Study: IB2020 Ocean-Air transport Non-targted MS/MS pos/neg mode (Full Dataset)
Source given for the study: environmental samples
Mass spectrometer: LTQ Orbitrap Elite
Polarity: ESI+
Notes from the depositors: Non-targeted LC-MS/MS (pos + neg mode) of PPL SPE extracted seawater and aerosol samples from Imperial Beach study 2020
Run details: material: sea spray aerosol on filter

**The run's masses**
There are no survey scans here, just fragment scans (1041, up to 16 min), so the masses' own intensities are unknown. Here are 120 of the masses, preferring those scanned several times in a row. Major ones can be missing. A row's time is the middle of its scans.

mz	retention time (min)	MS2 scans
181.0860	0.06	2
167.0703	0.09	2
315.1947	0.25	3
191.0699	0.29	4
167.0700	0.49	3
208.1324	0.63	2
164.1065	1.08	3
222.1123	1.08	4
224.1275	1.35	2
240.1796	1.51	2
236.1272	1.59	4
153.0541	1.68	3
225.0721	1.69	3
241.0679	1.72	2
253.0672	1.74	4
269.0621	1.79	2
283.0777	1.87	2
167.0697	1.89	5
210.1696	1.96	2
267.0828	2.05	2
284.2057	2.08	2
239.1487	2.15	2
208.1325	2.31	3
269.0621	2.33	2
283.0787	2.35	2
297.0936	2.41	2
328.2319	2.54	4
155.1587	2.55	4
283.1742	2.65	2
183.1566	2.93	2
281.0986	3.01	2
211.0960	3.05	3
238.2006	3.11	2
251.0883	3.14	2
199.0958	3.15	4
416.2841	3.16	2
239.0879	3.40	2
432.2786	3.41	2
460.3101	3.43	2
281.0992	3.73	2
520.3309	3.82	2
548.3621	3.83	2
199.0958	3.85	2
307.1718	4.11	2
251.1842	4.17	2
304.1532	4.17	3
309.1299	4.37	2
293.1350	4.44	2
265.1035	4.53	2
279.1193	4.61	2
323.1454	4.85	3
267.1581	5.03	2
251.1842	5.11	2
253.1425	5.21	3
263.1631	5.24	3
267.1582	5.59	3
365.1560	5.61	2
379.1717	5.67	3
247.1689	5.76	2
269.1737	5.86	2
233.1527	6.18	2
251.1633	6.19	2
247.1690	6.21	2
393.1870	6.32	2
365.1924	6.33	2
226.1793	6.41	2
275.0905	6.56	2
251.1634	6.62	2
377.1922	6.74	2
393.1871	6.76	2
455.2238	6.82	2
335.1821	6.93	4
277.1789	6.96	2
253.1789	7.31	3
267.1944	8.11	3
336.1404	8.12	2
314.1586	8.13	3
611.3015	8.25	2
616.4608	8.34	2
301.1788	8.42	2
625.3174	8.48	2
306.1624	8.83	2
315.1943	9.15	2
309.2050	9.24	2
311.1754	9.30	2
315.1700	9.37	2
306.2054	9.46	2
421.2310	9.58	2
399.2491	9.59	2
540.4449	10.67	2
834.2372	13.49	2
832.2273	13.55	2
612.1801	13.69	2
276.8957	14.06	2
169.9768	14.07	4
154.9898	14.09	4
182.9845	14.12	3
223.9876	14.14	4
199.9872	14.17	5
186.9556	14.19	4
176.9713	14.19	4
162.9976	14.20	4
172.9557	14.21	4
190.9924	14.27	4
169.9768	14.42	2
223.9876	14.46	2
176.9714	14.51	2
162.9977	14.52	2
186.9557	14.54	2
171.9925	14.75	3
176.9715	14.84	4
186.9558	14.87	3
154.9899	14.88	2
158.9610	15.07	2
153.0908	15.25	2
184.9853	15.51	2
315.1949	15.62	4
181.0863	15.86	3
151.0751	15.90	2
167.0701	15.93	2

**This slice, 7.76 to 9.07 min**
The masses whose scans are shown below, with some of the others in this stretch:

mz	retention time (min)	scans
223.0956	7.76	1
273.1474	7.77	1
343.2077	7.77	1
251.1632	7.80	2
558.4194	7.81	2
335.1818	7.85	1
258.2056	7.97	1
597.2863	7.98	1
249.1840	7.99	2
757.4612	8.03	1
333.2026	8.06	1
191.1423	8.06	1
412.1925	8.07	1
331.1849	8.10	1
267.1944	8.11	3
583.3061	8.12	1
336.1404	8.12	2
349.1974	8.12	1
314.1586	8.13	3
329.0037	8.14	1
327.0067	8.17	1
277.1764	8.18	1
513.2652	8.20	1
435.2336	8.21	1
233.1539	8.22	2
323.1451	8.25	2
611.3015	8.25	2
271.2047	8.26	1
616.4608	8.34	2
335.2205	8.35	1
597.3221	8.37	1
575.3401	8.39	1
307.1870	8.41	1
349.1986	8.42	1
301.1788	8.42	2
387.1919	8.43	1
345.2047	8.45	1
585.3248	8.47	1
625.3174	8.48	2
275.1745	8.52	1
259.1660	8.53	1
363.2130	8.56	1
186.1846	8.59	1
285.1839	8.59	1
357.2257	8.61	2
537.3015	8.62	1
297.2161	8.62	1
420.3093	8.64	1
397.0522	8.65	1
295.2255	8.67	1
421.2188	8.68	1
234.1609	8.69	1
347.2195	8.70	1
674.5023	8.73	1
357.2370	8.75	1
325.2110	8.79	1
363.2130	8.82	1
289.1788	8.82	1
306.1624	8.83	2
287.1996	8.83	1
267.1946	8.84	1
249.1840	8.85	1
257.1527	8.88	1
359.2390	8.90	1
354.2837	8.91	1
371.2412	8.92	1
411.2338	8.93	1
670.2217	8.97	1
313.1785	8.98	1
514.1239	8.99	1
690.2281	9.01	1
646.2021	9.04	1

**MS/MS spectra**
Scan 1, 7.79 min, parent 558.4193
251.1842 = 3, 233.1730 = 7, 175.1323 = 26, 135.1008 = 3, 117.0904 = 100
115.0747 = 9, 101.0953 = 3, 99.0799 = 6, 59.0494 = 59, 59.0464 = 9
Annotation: Tentatively PPG (9), CC(O)COC(C)COC(C)COC(C)COC(C)COC(C)COC(C)COC(C)COC(C)CO (C27H56O10, [M+NH4]+). (p = 0.69). Likely class: Organooxygen compounds.
Peak formulas, by exact mass:
  233.1730 = C12H25O4+
  175.1323 = C9H19O3+
  117.0904 = C6H13O2+
  115.0747 = C6H11O2+
  99.0799 = C6H11O+
  59.0494 = C3H7O+
Candidates for C27H56O10 [M+NH4]+, with the chance of each:
  PPG (9), CC(O)COC(C)COC(C)COC(C)COC(C)COC(C)COC(C)COC(C)COC(C)CO: 0.69
  other: 0.31

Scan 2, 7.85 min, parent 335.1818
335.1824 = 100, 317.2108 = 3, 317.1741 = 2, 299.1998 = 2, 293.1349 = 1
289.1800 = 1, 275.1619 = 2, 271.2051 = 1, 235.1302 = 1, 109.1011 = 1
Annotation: Composition C17H28NaO5+; not identified further. This scan alone may not settle the call.

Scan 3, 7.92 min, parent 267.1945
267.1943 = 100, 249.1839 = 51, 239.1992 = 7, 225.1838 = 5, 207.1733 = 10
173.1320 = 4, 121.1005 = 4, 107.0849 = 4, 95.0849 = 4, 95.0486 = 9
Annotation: Composition C16H27O3+; not identified further. (p = 1.00).
Peak formulas, by exact mass:
  267.1943 = C16H27O3+ precursor
  249.1839 = C16H25O2+ (loss of H2O)
  239.1992 = C15H27O2+ (loss of CO)
  225.1838 = C14H25O2+ (loss of C2H2O)
  207.1733 = C14H23O+ (loss of C2H4O2)
  173.1320 = C13H17+
  121.1005 = C9H13+
  107.0849 = C8H11+
  95.0849 = C7H11+
  95.0486 = C6H7O+

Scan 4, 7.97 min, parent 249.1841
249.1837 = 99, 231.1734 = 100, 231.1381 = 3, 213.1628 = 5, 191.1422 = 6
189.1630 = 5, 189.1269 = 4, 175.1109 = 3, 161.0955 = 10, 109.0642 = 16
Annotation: Composition C16H25O2+; not identified further. (p = 1.00).
Peak formulas, by exact mass:
  249.1837 = C16H25O2+ precursor
  231.1734 = C16H23O+ (loss of H2O)
  213.1628 = C16H21+ (loss of 2 H2O)
  191.1422 = C13H19O+ (loss of C3H6O)
  189.1630 = C14H21+ (loss of C2H4O2)
  189.1269 = C13H17O+ (loss of C3H8O)
  161.0955 = C11H13O+ (loss of C5H12O)
  109.0642 = C7H9O+

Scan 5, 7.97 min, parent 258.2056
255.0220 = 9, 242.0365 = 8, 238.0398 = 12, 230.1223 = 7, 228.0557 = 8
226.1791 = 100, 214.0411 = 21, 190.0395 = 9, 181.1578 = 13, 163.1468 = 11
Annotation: C14H28NO3+; most likely C14H27NO3 as [M+H]+. No structure assigned. This scan alone may not settle the call. (p = 0.88).
Peak formulas, by exact mass:
  226.1791 = C13H24NO2+ (loss of CH4O)
  181.1578 = C12H21O+ (loss of C2H7NO2)
  163.1468 = C12H19+

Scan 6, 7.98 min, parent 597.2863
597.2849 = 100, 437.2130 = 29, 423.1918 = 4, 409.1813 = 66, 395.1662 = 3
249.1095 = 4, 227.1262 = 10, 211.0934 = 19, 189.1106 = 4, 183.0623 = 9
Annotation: Tentative composition C28H46NaO12+.
Peak formulas, by exact mass:
  597.2849 = C28H46NaO12+ precursor
  437.2130 = C21H34NaO8+
  409.1813 = C19H30NaO8+
  395.1662 = C18H28NaO8+
  249.1095 = C12H18NaO4+
  227.1262 = C12H19O4+
  211.0934 = C9H16NaO4+
  189.1106 = C9H17O4+
  183.0623 = C7H12NaO4+

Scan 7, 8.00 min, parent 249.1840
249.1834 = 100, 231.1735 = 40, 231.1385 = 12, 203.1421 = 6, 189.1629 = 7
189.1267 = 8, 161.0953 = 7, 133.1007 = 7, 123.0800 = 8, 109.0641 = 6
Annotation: C16H25O2+; most likely C16H24O2 as [M+H]+. No structure assigned. (p = 0.83).
Peak formulas, by exact mass:
  249.1834 = C16H25O2+ precursor
  231.1735 = C16H23O+ (loss of H2O)
  203.1421 = C14H19O+ (loss of C2H6O)
  189.1629 = C14H21+ (loss of C2H4O2)
  189.1267 = C13H17O+ (loss of C3H8O)
  161.0953 = C11H13O+ (loss of C5H12O)
  133.1007 = C10H13+
  123.0800 = C8H11O+
  109.0641 = C7H9O+
Candidates for C16H24O2 [M+H]+, with the chance of each:
  CC1=C2CC3CC(CO)C(C)C2(CC1=O)C3(C)C: 0.07
  CCC12CCC3=C(C)C(=O)CCC3C1CCC2O: 0.03
  C=C1CC2(C)CC3C(C(C)(C)O)CC(C)(C2=O)C13: 0.03
  other: 0.87

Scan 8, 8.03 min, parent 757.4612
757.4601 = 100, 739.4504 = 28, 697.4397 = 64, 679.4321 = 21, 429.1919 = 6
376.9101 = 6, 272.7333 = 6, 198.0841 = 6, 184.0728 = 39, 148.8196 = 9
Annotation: Precursor loses H2O to 739.4504, C2H4O2 to 697.4397.

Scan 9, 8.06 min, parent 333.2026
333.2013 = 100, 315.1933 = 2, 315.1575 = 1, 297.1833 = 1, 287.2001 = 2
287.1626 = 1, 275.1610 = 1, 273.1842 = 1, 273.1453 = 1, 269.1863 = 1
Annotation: Tentative composition C18H30NaO4+. (p = 0.60).
Peak formulas, by exact mass:
  333.2013 = C18H30NaO4+ precursor
  275.1610 = C15H24NaO3+ (loss of C3H6O)
  273.1842 = C18H25O2+
  273.1453 = C15H22NaO3+ (loss of C3H8O)
  269.1863 = C17H26NaO+ (loss of CH2O2 + H2O)

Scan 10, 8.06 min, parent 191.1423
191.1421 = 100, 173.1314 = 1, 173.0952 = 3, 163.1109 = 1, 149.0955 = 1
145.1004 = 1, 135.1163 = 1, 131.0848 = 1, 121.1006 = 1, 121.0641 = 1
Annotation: Composition C13H19O+; not identified further. (p = 1.00).
Peak formulas, by exact mass:
  191.1421 = C13H19O+ precursor
  173.1314 = C13H17+ (loss of H2O)
  163.1109 = C11H15O+ (loss of C2H4)
  149.0955 = C10H13O+ (loss of C3H6)
  145.1004 = C11H13+ (loss of C2H6O)
  135.1163 = C10H15+ (loss of C3H4O)
  131.0848 = C10H11+ (loss of C3H8O)
  121.1006 = C9H13+ (loss of C4H6O)
  121.0641 = C8H9O+ (loss of C5H10)

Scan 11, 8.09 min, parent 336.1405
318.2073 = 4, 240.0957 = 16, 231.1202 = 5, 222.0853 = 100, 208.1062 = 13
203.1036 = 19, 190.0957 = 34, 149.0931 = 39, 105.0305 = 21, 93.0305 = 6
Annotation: Ranked ion formulas (unconfirmed): C15H23NNaO6+ 0.11.

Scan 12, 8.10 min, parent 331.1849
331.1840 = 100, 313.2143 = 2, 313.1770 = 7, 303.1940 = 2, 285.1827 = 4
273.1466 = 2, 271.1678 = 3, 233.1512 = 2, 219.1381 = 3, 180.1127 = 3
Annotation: Unassigned.

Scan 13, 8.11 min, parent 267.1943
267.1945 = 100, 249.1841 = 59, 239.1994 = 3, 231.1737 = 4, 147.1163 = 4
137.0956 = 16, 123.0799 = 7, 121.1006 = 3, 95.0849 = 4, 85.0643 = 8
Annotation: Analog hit: FA 18:2;O | [M+H]+ | delta -30.0470 | -C2H6. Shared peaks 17, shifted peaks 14. Ion C16H27O3+, neutral C16H26O3. The link is tentative.
Peak formulas, by exact mass:
  267.1945 = C16H27O3+ precursor
  249.1841 = C16H25O2+ (loss of H2O)
  231.1737 = C16H23O+ (loss of 2 H2O)
  147.1163 = C11H15+
  137.0956 = C9H13O+
  123.0799 = C8H11O+
  121.1006 = C9H13+
  95.0849 = C7H11+

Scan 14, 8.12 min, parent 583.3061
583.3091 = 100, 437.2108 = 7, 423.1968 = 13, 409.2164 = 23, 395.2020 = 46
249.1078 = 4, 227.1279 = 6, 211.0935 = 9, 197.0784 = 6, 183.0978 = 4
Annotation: Tentative composition C28H48NaO11+.
Peak formulas, by exact mass:
  583.3091 = C28H48NaO11+ precursor
  423.1968 = C20H32NaO8+
  395.2020 = C19H32NaO7+
  249.1078 = C12H18NaO4+
  211.0935 = C9H16NaO4+
  197.0784 = C8H14NaO4+
  183.0978 = C8H16NaO3+

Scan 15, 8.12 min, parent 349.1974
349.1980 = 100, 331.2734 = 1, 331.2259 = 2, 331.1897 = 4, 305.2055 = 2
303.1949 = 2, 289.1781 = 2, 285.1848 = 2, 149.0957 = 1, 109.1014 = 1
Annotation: Low-mass fragments fit 149.0957 C10H13O+.

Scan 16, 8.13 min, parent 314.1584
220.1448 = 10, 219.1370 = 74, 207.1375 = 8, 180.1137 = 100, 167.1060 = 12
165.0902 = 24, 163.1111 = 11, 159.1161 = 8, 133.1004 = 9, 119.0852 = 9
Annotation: Tentative composition C15H24NO6+. This spectrum alone may not be enough to confirm it. (p = 0.61).
Peak formulas, by exact mass:
  220.1448 = C14H20O2+•
  219.1370 = C14H19O2+ (loss of CH5NO4)
  207.1375 = C13H19O2+
  180.1137 = C11H16O2+•
  167.1060 = C10H15O2+
  165.0902 = C10H13O2+
  163.1111 = C11H15O+
  159.1161 = C12H15+
  133.1004 = C10H13+
  119.0852 = C9H11+

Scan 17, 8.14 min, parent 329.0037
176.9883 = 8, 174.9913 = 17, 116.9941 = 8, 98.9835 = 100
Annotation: Tentative composition C9H19Cl3O4P+. The selected precursor is its M+2 isotope peak. (p = 0.77)

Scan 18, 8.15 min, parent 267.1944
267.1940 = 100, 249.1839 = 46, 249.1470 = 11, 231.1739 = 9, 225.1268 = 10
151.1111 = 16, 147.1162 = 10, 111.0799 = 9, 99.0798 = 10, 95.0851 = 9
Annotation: Composition C16H27O3+; not identified further. (p = 1.00).
Peak formulas, by exact mass:
  267.1940 = C16H27O3+ precursor
  249.1839 = C16H25O2+ (loss of H2O)
  231.1739 = C16H23O+ (loss of 2 H2O)
  151.1111 = C10H15O+
  147.1162 = C11H15+
  111.0799 = C7H11O+
  99.0798 = C6H11O+
  95.0851 = C7H11+

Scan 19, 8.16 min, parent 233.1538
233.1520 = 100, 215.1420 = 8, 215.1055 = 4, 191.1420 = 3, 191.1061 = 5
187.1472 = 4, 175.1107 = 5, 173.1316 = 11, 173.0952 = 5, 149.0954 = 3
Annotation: Composition C15H21O2+; not identified further. (p = 1.00).
Peak formulas, by exact mass:
  233.1520 = C15H21O2+ precursor
  215.1420 = C15H19O+ (loss of H2O)
  191.1420 = C13H19O+ (loss of C2H2O)
  191.1061 = C12H15O2+ (loss of C3H6)
  187.1472 = C14H19+ (loss of CH2O2)
  175.1107 = C12H15O+ (loss of C3H6O)
  173.1316 = C13H17+ (loss of C2H4O2)
  173.0952 = C12H13O+ (loss of C3H8O)
  149.0954 = C10H13O+ (loss of C5H8O)

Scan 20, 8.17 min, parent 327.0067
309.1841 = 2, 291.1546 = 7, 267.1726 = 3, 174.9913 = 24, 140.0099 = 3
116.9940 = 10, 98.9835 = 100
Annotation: Tentative composition C9H19Cl3O4P+. (p = 0.88) Likely class: Organic phosphoric acids and derivatives.

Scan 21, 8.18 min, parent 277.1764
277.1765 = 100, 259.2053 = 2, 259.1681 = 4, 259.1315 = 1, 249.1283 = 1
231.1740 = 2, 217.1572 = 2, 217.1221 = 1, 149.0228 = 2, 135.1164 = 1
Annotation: Composition C15H26NaO3+; not identified further. This ion alone may not settle the call.

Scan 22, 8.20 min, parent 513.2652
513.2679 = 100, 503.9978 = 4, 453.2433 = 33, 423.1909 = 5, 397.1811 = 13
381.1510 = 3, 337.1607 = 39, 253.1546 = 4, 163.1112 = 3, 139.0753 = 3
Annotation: Tentative composition C24H42NaO10+. (p = 0.79).
Peak formulas, by exact mass:
  513.2679 = C24H42NaO10+ precursor
  453.2433 = C22H38NaO8+ (loss of C2H4O2)
  397.1811 = C18H30NaO8+
  381.1510 = C17H26NaO8+
  337.1607 = C16H26NaO6+
  163.1112 = C11H15O+
  139.0753 = C8H11O2+

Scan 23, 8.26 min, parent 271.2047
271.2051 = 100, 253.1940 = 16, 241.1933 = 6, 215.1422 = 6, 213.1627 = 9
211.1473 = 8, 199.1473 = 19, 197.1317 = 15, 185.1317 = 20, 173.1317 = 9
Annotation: Composition C19H27O+; not identified further. (p = 1.00).
Peak formulas, by exact mass:
  271.2051 = C19H27O+ precursor
  253.1940 = C19H25+ (loss of H2O)
  241.1933 = C18H25+ (loss of CH2O)
  215.1422 = C15H19O+ (loss of C4H8)
  213.1627 = C16H21+ (loss of C3H6O)
  211.1473 = C16H19+ (loss of C3H8O)
  199.1473 = C15H19+ (loss of C4H8O)
  197.1317 = C15H17+ (loss of C4H10O)
  185.1317 = C14H17+ (loss of C5H10O)
  173.1317 = C13H17+ (loss of C6H10O)

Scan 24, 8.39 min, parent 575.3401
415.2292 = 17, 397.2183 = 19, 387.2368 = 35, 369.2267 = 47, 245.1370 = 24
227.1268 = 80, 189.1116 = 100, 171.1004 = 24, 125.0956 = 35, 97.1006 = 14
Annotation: C29H51O11+; most likely C29H50O11 as [M+H]+. No structure assigned. (p = 0.93).
Peak formulas, by exact mass:
  387.2368 = C20H35O7+
  369.2267 = C20H33O6+
  245.1370 = C12H21O5+
  227.1268 = C12H19O4+
  189.1116 = C9H17O4+
  171.1004 = C9H15O3+
  125.0956 = C8H13O+
  97.1006 = C7H13+

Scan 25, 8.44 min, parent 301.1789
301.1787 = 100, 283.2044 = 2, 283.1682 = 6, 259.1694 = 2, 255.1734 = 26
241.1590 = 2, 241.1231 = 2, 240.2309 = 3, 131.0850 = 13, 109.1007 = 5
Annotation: Composition C19H25O3+; not identified further. (p = 1.00).
Peak formulas, by exact mass:
  301.1787 = C19H25O3+ precursor
  283.1682 = C19H23O2+ (loss of H2O)
  255.1734 = C18H23O+ (loss of CH2O2)
  131.0850 = C10H11+
  109.1007 = C8H13+

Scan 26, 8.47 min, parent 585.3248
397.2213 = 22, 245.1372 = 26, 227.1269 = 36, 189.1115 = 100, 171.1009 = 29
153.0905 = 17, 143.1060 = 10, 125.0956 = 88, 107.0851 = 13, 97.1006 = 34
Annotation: Tentative composition C30H49O11+.
Peak formulas, by exact mass:
  397.2213 = C21H33O7+
  245.1372 = C12H21O5+
  227.1269 = C12H19O4+
  189.1115 = C9H17O4+
  171.1009 = C9H15O3+
  153.0905 = C9H13O2+
  143.1060 = C8H15O2+
  125.0956 = C8H13O+
  107.0851 = C8H11+
  97.1006 = C7H13+

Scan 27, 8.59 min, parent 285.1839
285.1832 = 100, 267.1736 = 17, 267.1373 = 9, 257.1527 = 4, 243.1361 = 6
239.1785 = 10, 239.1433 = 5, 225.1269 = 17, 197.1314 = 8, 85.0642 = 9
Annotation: Composition C19H25O2+; not identified further. (p = 1.00).
Peak formulas, by exact mass:
  285.1832 = C19H25O2+ precursor
  267.1736 = C19H23O+ (loss of H2O)
  257.1527 = C17H21O2+ (loss of C2H4)
  243.1361 = C16H19O2+ (loss of C3H6)
  239.1785 = C18H23+ (loss of CH2O2)
  225.1269 = C16H17O+ (loss of C3H8O)
  197.1314 = C15H17+ (loss of C4H8O2)
  85.0642 = C5H9O+

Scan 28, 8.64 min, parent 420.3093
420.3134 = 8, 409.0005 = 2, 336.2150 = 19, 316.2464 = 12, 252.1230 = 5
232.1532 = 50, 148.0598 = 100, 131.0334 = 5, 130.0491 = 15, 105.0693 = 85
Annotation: C25H42NO4+; most likely C25H41NO4 as [M+H]+. No structure assigned. (p = 0.77). Likely class: Carboxylic acids and derivatives.
Peak formulas, by exact mass:
  420.3134 = C25H42NO4+ precursor
  336.2150 = C19H30NO4+ (loss of C6H12)
  316.2464 = C17H34NO4+
  232.1532 = C11H22NO4+
  148.0598 = C5H10NO4+
  131.0334 = C5H7O4+
  130.0491 = C5H8NO3+
  105.0693 = C8H9+

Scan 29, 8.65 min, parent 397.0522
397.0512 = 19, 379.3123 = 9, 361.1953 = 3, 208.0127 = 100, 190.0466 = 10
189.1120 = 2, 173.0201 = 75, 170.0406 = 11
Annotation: Best structure, with high confidence: Fluopyram, O=C(NCCc1ncc(C(F)(F)F)cc1Cl)c1ccccc1C(F)(F)F (C16H11ClF6N2O, [M+H]+). (p = 0.94).
Peak formulas, by exact mass:
  397.0512 = C16H12ClF6N2O+ precursor
  208.0127 = C8H6ClF3N+
  190.0466 = C8H7F3NO+
  173.0201 = C8H4F3O+
  170.0406 = C8H6F2NO+
Candidates for C16H11ClF6N2O [M+H]+, with the chance of each:
  Fluopyram, O=C(NCCc1ncc(C(F)(F)F)cc1Cl)c1ccccc1C(F)(F)F: 0.94
  other: 0.06

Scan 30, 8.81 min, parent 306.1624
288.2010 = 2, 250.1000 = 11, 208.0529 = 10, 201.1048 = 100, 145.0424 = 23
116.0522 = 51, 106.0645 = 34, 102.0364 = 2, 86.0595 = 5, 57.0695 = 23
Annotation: Level 2: buprofezin | C16H23N3OS | [M+H]+ | CC(C)N1C(=O)N(c2ccccc2)CSC1=NC(C)(C)C.
Peak formulas, by exact mass:
  250.1000 = C12H16N3OS+ (loss of C4H8)
  201.1048 = C9H17N2OS+
  145.0424 = C5H9N2OS+
  116.0522 = C5H10NS+
  106.0645 = C7H8N+
  86.0595 = C4H8NO+
  57.0695 = C4H9+

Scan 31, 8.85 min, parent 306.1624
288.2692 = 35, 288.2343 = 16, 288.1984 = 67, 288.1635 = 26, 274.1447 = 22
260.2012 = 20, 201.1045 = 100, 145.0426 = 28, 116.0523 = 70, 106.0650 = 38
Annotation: Likely buprofezin, CC(C)N1C(=O)N(c2ccccc2)CSC1=NC(C)(C)C (C16H23N3OS, [M+H]+). (p = 0.78). Likely class: Azolidines. This scan alone may not settle the call.
Peak formulas, by exact mass:
  201.1045 = C9H17N2OS+
  145.0426 = C5H9N2OS+
  116.0523 = C5H10NS+
  106.0650 = C7H8N+
Candidates for C16H23N3OS [M+H]+, with the chance of each:
  buprofezin, CC(C)N1C(=O)N(c2ccccc2)CSC1=NC(C)(C)C: 0.78
  other: 0.22

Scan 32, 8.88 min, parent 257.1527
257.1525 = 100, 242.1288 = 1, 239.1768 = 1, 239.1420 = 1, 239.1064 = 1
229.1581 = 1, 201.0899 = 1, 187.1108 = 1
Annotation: Composition C17H21O2+; not identified further. (p = 0.97).
Peak formulas, by exact mass:
  257.1525 = C17H21O2+ precursor
  242.1288 = C16H18O2+•
  239.1420 = C17H19O+ (loss of H2O)
  229.1581 = C16H21O+ (loss of CO)
  201.0899 = C13H13O2+ (loss of C4H8)
  187.1108 = C13H15O+ (loss of C4H6O)

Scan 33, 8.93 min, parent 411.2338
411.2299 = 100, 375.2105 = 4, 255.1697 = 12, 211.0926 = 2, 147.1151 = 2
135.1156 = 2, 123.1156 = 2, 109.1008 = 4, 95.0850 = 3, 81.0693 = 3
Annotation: Low-mass fragments fit 109.1008 C8H13+, 95.0850 C7H11+, 81.0693 C6H9+.

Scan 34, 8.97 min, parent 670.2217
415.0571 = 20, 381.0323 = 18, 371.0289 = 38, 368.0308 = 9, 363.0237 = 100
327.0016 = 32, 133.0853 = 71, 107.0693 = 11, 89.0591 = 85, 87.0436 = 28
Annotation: Low-mass fragments fit 133.0853 C6H13O3+, 107.0693 C4H11O3+, 89.0591 C4H9O2+, 87.0436 C4H7O2+. Commonly read as 133.0853 (polyethylene glycol unit), 89.0591 (polyethylene glycol unit), though other structures fit.

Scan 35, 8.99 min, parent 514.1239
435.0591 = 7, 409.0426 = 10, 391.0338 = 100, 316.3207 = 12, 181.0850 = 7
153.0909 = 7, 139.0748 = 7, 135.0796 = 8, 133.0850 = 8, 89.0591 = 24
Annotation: Low-mass fragments fit 153.0909 C9H13O2+, 139.0748 C8H11O2+, 135.0796 C9H11O+, 133.0850 C6H13O3+, 89.0591 C4H9O2+. Commonly read as 89.0591 (polyethylene glycol unit), though other structures fit. Ranked ion formulas (unconfirmed): C22H25N3NaO8S+ 0.09.

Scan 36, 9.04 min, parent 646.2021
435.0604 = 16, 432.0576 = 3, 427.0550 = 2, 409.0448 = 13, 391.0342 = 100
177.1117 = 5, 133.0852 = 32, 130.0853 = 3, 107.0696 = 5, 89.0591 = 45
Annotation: Low-mass fragments fit 133.0852 C6H13O3+, 89.0591 C4H9O2+. Commonly read as 133.0852 (polyethylene glycol unit), 89.0591 (polyethylene glycol unit), though other structures fit.

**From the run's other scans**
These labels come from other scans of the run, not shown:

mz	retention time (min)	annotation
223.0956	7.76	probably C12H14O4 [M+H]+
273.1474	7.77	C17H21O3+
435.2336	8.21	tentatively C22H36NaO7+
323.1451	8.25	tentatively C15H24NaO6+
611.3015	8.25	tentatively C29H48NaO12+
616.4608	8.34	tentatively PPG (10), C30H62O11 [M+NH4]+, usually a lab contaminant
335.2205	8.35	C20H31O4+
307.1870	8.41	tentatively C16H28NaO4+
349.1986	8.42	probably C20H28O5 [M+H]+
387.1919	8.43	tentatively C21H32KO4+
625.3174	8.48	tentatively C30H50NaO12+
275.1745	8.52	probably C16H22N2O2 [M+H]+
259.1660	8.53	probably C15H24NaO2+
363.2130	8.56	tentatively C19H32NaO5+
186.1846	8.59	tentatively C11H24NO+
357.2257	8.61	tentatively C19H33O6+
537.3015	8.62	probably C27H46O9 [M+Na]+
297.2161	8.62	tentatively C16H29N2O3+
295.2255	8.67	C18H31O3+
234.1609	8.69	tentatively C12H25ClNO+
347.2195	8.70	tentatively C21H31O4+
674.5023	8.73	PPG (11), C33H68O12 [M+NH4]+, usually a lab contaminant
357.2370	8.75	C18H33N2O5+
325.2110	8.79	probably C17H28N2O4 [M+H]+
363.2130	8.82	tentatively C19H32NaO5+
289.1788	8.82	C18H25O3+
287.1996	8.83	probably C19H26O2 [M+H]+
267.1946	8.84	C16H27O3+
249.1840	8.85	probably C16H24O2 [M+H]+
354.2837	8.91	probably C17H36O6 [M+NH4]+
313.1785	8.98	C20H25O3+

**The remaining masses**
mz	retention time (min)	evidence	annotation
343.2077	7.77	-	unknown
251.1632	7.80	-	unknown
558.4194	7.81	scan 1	tentatively PPG (9), C27H56O10 [M+NH4]+, usually a lab contaminant
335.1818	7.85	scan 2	probably C17H28NaO5+
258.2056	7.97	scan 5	probably C14H27NO3 [M+H]+
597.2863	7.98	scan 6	tentatively C28H46NaO12+
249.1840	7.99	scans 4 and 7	probably C16H24O2 [M+H]+
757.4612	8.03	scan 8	unknown
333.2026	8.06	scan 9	tentatively C18H30NaO4+
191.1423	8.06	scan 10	C13H19O+
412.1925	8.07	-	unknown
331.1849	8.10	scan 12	unknown
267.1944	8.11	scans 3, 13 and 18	probably C16H26O3 [M+H]+
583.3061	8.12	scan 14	tentatively C28H48NaO11+
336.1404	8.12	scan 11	unknown
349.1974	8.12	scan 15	unknown
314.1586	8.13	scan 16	tentatively C15H24NO6+
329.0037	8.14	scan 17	perhaps an isotope peak of C9H19Cl3O4P+
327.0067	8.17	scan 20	tentatively C9H19Cl3O4P+
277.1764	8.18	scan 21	probably C15H26NaO3+
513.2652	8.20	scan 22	tentatively C24H42NaO10+
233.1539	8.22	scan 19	C15H21O2+
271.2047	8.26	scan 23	C19H27O+
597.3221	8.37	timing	probably [M+Na]+ of the molecule that gives 575.3401 (C29H50O11)
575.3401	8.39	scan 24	probably C29H50O11 [M+H]+
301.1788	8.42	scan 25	C19H25O3+
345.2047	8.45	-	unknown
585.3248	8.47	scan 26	tentatively C30H49O11+
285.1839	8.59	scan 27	C19H25O2+
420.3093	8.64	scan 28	probably C25H41NO4 [M+H]+
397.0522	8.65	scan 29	Fluopyram, C16H11ClF6N2O [M+H]+
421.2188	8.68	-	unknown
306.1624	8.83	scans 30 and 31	putatively buprofezin, C16H23N3OS [M+H]+
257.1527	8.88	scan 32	C17H21O2+
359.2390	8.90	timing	probably [M+Na]+ of the molecule that gives 354.2837 (C17H36O6)
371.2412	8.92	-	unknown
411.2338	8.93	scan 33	unknown
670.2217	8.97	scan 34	unknown
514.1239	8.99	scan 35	unknown
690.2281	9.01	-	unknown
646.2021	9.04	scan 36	unknown

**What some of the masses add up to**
- At 8.39 min, 2 masses probably come from one molecule, C29H50O11: 575.3401 [M+H]+ and 597.3221 [M+Na]+.
- At 8.91 min, 2 masses probably come from one molecule, C17H36O6: 354.2837 [M+NH4]+ and 359.2390 [M+Na]+.